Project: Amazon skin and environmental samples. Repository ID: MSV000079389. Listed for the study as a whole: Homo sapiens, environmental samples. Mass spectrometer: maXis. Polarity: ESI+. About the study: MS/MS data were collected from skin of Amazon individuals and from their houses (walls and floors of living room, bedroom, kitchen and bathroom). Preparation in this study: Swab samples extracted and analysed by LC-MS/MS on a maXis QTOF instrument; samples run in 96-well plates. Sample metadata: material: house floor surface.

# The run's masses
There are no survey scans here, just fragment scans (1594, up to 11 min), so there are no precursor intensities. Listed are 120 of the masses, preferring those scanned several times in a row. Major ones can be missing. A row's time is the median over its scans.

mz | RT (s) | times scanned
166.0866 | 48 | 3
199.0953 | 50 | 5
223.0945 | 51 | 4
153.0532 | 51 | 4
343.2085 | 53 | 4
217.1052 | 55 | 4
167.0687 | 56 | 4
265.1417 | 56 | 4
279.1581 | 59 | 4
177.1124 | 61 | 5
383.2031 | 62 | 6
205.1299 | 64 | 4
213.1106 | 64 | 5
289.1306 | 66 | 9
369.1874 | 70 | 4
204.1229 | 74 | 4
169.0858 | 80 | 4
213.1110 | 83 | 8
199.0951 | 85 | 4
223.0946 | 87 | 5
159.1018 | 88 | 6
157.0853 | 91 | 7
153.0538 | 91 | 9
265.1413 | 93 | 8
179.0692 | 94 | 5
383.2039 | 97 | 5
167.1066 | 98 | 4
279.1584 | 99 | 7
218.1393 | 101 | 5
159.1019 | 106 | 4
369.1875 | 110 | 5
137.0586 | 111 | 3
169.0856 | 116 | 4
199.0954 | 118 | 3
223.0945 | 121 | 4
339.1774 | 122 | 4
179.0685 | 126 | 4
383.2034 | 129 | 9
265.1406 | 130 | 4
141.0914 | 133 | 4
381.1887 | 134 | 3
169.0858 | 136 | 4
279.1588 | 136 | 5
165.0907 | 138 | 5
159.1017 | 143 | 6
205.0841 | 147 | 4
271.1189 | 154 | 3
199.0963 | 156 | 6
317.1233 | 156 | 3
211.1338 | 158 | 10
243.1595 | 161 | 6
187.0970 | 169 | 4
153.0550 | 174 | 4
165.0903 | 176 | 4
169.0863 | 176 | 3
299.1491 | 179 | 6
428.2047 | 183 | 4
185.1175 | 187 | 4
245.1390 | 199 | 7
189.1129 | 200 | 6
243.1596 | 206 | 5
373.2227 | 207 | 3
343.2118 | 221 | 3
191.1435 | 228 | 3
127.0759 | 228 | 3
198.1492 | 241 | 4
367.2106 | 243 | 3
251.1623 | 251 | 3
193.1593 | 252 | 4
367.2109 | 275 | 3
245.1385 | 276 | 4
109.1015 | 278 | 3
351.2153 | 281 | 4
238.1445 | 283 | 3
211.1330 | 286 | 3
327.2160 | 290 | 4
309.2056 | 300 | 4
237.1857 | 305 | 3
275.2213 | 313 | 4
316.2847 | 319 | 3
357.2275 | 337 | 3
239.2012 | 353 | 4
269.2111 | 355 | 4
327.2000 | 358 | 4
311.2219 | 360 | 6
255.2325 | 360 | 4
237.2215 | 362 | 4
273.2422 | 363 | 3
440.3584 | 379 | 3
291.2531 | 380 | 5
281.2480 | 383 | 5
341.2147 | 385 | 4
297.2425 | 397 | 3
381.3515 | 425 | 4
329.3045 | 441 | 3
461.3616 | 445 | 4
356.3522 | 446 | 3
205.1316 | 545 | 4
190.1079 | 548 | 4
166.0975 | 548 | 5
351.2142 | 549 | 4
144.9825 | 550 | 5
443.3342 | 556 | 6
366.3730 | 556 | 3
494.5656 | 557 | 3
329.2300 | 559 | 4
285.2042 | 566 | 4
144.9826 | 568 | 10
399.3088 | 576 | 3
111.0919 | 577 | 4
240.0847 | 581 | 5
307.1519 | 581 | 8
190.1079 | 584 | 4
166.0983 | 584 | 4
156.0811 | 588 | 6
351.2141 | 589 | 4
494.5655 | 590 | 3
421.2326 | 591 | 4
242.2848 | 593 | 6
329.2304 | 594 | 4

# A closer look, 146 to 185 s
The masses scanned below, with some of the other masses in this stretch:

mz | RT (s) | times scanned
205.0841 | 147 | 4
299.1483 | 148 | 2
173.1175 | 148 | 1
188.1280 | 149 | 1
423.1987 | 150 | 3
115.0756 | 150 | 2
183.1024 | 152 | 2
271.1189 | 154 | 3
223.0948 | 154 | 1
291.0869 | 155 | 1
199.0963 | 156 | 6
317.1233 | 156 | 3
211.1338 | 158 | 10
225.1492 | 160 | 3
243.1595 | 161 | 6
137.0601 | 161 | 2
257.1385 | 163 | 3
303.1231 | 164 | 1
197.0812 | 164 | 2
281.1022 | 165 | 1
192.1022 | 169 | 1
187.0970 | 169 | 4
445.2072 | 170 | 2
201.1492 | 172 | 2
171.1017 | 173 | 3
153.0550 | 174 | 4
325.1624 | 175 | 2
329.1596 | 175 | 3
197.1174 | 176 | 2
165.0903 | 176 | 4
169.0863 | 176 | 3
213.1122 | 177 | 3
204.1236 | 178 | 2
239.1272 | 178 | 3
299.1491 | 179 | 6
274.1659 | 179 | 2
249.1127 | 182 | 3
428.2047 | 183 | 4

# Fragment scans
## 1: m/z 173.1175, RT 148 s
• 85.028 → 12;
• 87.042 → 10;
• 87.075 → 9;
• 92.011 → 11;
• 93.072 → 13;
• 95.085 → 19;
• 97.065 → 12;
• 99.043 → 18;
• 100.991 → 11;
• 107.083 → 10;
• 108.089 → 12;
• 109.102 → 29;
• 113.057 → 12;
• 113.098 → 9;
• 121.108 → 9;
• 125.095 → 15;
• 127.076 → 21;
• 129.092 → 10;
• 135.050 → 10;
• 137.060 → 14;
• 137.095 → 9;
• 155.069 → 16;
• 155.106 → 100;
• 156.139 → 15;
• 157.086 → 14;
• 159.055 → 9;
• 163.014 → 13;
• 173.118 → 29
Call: Ion C9H17O3+, likely [M+H]+ of C9H16O3; structure open.
Peak assignments: m/z 85.028 C4H5O2+ (loss of C5H12O); m/z 95.085 C7H11+ (loss of C2H6O3); m/z 97.065 C6H9O+ (loss of C3H8O2); m/z 109.102 C8H13+ (loss of CH2O2 + H2O); m/z 125.095 C8H13O+ (loss of CH4O2); m/z 127.076 C7H11O2+ (loss of C2H6O); m/z 129.092 C7H13O2+ (loss of C2H4O); m/z 137.095 C9H13O+ (loss of 2 H2O); m/z 155.106 C9H15O2+ (loss of H2O); m/z 157.086 C8H13O3+ (loss of CH4); m/z 173.118 C9H17O3+ precursor

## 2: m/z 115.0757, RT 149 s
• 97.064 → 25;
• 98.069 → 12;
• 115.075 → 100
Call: The ion is C6H11O2+. Possibly formed in the source.
Peak assignments: m/z 97.064 C6H9O+ (loss of H2O); m/z 115.075 C6H11O2+ precursor

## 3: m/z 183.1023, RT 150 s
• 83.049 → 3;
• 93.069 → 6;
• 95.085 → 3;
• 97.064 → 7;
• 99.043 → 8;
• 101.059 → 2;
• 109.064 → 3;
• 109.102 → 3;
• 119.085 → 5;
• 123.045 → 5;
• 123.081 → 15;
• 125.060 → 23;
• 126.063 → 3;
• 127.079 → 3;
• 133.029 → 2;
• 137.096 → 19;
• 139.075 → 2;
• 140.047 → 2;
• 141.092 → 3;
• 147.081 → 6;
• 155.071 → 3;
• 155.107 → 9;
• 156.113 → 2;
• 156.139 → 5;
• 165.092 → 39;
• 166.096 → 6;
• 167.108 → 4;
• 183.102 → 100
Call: The ion is C10H15O3+.
Peak assignments: m/z 83.049 C5H7O+ (loss of C5H8O2); m/z 93.069 C7H9+ (loss of C3H6O3); m/z 95.085 C7H11+ (loss of C3H4O3); m/z 97.064 C6H9O+ (loss of C4H6O2); m/z 99.043 C5H7O2+ (loss of C5H8O); m/z 101.059 C5H9O2+ (loss of C5H6O); m/z 109.064 C7H9O+ (loss of C3H6O2); m/z 109.102 C8H13+ (loss of C2H2O3); m/z 119.085 C9H11+ (loss of CH2O2 + H2O); m/z 123.045 C7H7O2+ (loss of C3H8O); m/z 123.081 C8H11O+ (loss of C2H4O2); m/z 125.060 C7H9O2+ (loss of C3H6O); m/z 137.096 C9H13O+ (loss of CH2O2); m/z 139.075 C8H11O2+ (loss of C2H4O); m/z 141.092 C8H13O2+ (loss of C2H2O); m/z 147.081 C10H11O+ (loss of 2 H2O); m/z 155.071 C8H11O3+ (loss of C2H4); m/z 155.107 C9H15O2+ (loss of CO); m/z 165.092 C10H13O2+ (loss of H2O); m/z 183.102 C10H15O3+ precursor

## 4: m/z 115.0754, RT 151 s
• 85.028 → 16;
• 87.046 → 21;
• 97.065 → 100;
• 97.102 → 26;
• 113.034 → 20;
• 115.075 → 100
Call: The ion is C6H11O2+. Possibly formed in the source.
Peak assignments: m/z 85.028 C4H5O2+ (loss of C2H6); m/z 97.065 C6H9O+ (loss of H2O); m/z 115.075 C6H11O2+ precursor

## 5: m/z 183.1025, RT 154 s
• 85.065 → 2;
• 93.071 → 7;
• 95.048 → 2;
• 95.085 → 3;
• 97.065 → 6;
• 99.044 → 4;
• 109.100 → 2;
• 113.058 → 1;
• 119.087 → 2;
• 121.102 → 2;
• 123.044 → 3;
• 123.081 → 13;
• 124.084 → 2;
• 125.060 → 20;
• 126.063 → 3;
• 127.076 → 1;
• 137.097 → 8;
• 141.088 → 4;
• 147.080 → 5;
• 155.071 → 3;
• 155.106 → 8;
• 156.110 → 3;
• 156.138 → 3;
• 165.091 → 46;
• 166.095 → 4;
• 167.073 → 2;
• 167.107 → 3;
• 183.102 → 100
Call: The ion is C10H15O3+.
Peak assignments: m/z 93.071 C7H9+ (loss of C3H6O3); m/z 95.085 C7H11+ (loss of C3H4O3); m/z 97.065 C6H9O+ (loss of C4H6O2); m/z 99.044 C5H7O2+ (loss of C5H8O); m/z 109.100 C8H13+ (loss of C2H2O3); m/z 123.044 C7H7O2+ (loss of C3H8O); m/z 123.081 C8H11O+ (loss of C2H4O2); m/z 125.060 C7H9O2+ (loss of C3H6O); m/z 137.097 C9H13O+ (loss of CH2O2); m/z 147.080 C10H11O+ (loss of 2 H2O); m/z 155.071 C8H11O3+ (loss of C2H4); m/z 155.106 C9H15O2+ (loss of CO); m/z 165.091 C10H13O2+ (loss of H2O); m/z 183.102 C10H15O3+ precursor

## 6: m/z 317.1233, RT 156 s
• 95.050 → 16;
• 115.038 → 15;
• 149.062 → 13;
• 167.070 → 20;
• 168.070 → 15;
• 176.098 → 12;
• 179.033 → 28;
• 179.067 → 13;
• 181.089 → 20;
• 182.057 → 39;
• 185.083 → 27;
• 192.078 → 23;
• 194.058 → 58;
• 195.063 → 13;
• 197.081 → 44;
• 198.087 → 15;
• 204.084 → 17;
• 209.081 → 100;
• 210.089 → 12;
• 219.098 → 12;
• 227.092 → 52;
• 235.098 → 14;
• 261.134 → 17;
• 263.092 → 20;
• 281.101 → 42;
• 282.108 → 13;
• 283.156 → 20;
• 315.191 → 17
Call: Ion C14H21O8+, likely [M+H]+ of C14H20O8; structure open.
Peak assignments: m/z 167.070 C9H11O3+ (loss of C5H10O5); m/z 182.057 C9H10O4+•; m/z 192.078 C11H12O3+•; m/z 194.058 C10H10O4+•; m/z 197.081 C10H13O4+ (loss of C4H8O4); m/z 209.081 C11H13O4+ (loss of C3H8O4); m/z 210.089 C11H14O4+•; m/z 227.092 C11H15O5+ (loss of C3H6O3); m/z 235.098 C13H15O4+; m/z 261.134 C12H21O6+ (loss of C2O2); m/z 263.092 C14H15O5+ (loss of 3 H2O); m/z 281.101 C14H17O6+ (loss of 2 H2O); m/z 282.108 C14H18O6+•

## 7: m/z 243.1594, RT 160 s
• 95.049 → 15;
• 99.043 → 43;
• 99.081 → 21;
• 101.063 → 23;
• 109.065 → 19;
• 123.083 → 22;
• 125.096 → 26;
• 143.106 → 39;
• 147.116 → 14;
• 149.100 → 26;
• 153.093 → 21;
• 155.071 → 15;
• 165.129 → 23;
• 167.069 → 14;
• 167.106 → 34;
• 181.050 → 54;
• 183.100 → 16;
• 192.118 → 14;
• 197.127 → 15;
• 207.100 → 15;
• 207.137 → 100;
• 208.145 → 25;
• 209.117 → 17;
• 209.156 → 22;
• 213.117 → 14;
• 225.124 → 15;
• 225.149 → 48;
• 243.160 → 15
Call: Ion C13H23O4+, likely [M+H]+ of C13H22O4; structure open.
Peak assignments: m/z 95.049 C6H7O+ (loss of C7H16O3); m/z 99.043 C5H7O2+ (loss of C8H16O2); m/z 99.081 C6H11O+ (loss of C7H12O3); m/z 109.065 C7H9O+ (loss of C6H14O3); m/z 125.096 C8H13O+ (loss of C5H10O3); m/z 143.106 C8H15O2+ (loss of C5H8O2); m/z 167.106 C10H15O2+ (loss of C3H8O2); m/z 207.137 C13H19O2+ (loss of 2 H2O); m/z 208.145 C13H20O2+•; m/z 209.117 C12H17O3+; m/z 225.149 C13H21O3+ (loss of H2O); m/z 243.160 C13H23O4+ precursor

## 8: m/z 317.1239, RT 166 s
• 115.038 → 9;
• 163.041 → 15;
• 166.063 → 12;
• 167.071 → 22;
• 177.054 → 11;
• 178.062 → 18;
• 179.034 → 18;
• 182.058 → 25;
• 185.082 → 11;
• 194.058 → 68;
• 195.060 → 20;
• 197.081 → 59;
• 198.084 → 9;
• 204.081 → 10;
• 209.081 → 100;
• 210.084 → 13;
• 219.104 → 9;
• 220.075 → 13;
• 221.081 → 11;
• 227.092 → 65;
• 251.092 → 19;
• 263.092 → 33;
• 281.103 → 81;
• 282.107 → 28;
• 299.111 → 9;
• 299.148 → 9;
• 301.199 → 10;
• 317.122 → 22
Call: Ion C14H21O8+, likely [M+H]+ of C14H20O8; structure open.
Peak assignments: m/z 166.063 C9H10O3+•; m/z 167.071 C9H11O3+ (loss of C5H10O5); m/z 178.062 C10H10O3+•; m/z 182.058 C9H10O4+•; m/z 194.058 C10H10O4+•; m/z 197.081 C10H13O4+ (loss of C4H8O4); m/z 209.081 C11H13O4+ (loss of C3H8O4); m/z 221.081 C12H13O4+; m/z 227.092 C11H15O5+ (loss of C3H6O3); m/z 251.092 C13H15O5+; m/z 263.092 C14H15O5+ (loss of 3 H2O); m/z 281.103 C14H17O6+ (loss of 2 H2O); m/z 299.111 C14H19O7+ (loss of H2O); m/z 317.122 C14H21O8+ precursor

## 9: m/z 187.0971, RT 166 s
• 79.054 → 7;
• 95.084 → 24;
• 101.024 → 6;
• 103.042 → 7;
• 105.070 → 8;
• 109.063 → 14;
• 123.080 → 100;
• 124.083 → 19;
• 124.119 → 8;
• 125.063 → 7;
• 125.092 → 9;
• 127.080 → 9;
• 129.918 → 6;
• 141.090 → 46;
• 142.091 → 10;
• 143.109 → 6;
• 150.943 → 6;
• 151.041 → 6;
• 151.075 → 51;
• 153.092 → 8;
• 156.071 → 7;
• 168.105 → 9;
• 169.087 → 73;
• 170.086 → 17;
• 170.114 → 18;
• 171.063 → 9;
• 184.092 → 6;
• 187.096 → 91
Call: Ion C9H15O4+, likely [M+H]+ of C9H14O4; structure open.
Peak assignments: m/z 79.054 C6H7+ (loss of C3H8O4); m/z 101.024 C4H5O3+ (loss of C5H10O); m/z 105.070 C8H9+; m/z 123.080 C8H11O+ (loss of CH2O2 + H2O); m/z 141.090 C8H13O2+ (loss of CH2O2); m/z 151.075 C9H11O2+ (loss of 2 H2O); m/z 169.087 C9H13O3+ (loss of H2O); m/z 187.096 C9H15O4+ precursor

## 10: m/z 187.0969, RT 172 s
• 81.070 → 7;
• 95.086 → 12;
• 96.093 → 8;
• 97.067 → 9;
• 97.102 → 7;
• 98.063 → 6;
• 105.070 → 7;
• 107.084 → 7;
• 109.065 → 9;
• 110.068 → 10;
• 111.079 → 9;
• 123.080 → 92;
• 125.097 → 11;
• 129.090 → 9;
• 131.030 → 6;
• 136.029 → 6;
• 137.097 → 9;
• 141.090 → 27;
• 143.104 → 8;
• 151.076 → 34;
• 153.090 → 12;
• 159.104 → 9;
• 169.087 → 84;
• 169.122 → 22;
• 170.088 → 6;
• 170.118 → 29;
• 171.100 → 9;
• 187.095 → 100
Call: Ion C9H15O4+, likely [M+H]+ of C9H14O4; structure open.
Peak assignments: m/z 81.070 C6H9+ (loss of C3H6O4); m/z 95.086 C7H11+ (loss of C2H4O4); m/z 97.102 C7H13+ (loss of C2H2O4); m/z 105.070 C8H9+; m/z 107.084 C8H11+ (loss of CH4O4); m/z 109.065 C7H9O+ (loss of C2H6O3); m/z 123.080 C8H11O+ (loss of CH2O2 + H2O); m/z 125.097 C8H13O+ (loss of CH2O3); m/z 129.090 C7H13O2+ (loss of C2H2O2); m/z 141.090 C8H13O2+ (loss of CH2O2); m/z 151.076 C9H11O2+ (loss of 2 H2O); m/z 169.087 C9H13O3+ (loss of H2O); m/z 187.095 C9H15O4+ precursor

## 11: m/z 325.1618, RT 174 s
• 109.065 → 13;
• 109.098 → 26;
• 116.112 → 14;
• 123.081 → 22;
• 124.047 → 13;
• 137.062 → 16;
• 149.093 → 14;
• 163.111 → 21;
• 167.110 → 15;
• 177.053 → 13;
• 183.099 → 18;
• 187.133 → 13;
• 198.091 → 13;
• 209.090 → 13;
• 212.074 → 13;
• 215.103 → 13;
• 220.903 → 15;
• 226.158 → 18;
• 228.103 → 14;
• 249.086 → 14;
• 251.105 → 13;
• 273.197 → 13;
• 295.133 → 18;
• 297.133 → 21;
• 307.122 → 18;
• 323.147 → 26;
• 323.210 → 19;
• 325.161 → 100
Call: Ion formula probably C15H26NaO6+. The call may need more than this one scan.

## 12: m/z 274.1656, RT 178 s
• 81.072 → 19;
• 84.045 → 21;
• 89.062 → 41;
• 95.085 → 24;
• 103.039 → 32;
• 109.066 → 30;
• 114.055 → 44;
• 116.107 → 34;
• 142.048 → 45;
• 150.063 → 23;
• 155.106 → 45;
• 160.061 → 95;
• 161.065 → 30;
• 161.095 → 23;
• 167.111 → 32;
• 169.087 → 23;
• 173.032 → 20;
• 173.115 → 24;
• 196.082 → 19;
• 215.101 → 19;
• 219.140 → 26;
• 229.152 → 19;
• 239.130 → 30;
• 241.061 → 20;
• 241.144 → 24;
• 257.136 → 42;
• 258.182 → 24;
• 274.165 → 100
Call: Ion formula probably C13H24NO5+. A better scan would help confirm this.

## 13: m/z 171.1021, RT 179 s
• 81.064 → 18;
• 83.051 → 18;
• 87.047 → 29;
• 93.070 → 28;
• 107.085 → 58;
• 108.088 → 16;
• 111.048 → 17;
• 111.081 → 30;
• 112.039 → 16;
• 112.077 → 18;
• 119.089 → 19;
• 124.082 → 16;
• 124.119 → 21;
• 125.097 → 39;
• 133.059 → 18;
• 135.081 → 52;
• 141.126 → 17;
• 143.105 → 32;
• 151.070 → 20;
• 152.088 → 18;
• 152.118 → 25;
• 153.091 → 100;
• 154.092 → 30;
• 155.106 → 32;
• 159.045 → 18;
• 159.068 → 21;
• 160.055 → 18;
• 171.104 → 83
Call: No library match. No formula scored well. Losses from the precursor: H2O to 153.091, 2 H2O to 135.081, CH2O2 to 125.097, CH2O2 + H2O to 107.085. Small ions: 125.097 C8H13O+, 111.081 C7H11O+, 107.085 C8H11+, 93.070 C7H9+.

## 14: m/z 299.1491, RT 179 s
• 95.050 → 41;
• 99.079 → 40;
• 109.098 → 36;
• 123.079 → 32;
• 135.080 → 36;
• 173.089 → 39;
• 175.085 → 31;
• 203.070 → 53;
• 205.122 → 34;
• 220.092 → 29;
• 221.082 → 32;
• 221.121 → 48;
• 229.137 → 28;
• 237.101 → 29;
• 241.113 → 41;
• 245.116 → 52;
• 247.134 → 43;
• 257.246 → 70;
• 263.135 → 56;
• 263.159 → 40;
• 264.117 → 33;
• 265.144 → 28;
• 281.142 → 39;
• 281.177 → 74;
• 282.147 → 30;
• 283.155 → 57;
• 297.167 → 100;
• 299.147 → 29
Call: Ion formula probably C15H23O6+. A better scan would help confirm this. Much of the strong signal is not assigned to this ion.

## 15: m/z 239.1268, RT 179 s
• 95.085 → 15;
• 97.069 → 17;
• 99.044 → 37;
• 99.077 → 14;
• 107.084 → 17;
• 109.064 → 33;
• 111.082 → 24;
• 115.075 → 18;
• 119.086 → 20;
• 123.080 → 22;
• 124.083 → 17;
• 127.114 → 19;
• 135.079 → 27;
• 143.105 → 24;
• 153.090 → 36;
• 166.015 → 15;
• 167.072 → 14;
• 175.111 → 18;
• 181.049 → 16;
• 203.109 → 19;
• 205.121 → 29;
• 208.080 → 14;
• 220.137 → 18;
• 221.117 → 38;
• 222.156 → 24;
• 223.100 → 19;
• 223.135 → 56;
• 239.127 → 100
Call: Ion formula probably C13H19O4+. A better scan would help confirm this.

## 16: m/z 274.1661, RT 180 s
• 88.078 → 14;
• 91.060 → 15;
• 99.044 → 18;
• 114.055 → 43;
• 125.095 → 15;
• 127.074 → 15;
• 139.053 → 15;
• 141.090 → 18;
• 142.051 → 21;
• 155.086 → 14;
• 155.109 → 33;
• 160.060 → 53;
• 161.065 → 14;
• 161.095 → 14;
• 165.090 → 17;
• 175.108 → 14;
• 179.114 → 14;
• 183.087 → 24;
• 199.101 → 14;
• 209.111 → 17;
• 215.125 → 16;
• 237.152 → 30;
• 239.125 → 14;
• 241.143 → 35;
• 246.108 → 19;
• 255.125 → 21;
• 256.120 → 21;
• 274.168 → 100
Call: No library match. No formula scored well. Small ions: 114.055 C5H8NO2+.

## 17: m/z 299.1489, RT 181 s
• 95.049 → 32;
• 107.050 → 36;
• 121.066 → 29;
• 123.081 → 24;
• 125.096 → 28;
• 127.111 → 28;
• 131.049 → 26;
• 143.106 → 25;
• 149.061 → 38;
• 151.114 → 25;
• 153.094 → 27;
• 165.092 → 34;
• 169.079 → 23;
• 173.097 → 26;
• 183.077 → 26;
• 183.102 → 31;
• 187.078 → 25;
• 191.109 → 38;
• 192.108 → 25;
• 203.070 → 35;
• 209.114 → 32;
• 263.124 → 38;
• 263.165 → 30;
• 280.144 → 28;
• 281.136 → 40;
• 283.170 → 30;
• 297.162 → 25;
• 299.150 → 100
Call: Ion formula probably C15H23O6+.

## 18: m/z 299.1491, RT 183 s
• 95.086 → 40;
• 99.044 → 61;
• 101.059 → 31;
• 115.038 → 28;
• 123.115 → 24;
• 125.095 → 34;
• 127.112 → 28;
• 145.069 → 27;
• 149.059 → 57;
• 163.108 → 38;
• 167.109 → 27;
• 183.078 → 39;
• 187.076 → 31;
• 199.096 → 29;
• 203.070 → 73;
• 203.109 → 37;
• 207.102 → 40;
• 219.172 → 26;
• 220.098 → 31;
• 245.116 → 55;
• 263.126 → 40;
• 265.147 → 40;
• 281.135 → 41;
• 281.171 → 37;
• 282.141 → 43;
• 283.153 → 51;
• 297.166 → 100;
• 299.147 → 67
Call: Ion formula probably C15H23O6+.

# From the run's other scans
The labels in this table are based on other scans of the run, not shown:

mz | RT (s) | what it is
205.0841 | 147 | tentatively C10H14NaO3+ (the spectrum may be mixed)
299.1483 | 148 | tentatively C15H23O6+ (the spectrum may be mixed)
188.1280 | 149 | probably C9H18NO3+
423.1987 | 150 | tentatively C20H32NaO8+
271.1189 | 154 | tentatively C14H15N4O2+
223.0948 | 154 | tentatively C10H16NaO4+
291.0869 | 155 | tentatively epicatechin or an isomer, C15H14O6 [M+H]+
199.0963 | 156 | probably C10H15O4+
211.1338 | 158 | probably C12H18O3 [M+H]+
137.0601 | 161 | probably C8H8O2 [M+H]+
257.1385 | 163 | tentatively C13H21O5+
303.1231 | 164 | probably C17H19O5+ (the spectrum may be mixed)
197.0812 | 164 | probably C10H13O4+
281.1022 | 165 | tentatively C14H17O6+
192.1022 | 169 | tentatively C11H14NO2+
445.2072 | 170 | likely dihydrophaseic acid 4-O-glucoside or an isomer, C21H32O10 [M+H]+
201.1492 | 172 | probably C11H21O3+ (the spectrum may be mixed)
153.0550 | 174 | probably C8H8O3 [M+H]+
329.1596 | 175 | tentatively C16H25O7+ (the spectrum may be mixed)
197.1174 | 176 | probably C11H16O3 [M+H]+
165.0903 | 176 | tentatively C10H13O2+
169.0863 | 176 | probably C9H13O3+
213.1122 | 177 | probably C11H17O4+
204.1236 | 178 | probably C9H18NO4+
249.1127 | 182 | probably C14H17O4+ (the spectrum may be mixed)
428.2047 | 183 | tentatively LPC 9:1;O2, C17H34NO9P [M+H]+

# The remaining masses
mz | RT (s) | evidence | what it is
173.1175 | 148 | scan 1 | probably C9H16O3 [M+H]+
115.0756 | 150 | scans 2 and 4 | C6H11O2+
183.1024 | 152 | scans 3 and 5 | C10H15O3+
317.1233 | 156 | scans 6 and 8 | probably C14H20O8 [M+H]+
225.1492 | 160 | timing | probably [M+H-H2O]+ of the molecule that gives 243.1595 (C13H22O4)
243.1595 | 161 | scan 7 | probably C13H22O4 [M+H]+
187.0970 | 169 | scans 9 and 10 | probably C9H14O4 [M+H]+
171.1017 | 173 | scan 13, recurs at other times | unknown (perhaps background, or a peak's tail)
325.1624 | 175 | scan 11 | tentatively C15H26NaO6+
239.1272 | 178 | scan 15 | tentatively C13H19O4+
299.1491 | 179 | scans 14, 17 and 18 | tentatively C15H23O6+ (the spectrum may be mixed)
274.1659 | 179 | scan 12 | tentatively C13H24NO5+

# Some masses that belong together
- At 161 s, 2 masses probably come from one molecule, C13H22O4: 243.1595 [M+H]+ and 225.1492 [M+H-H2O]+.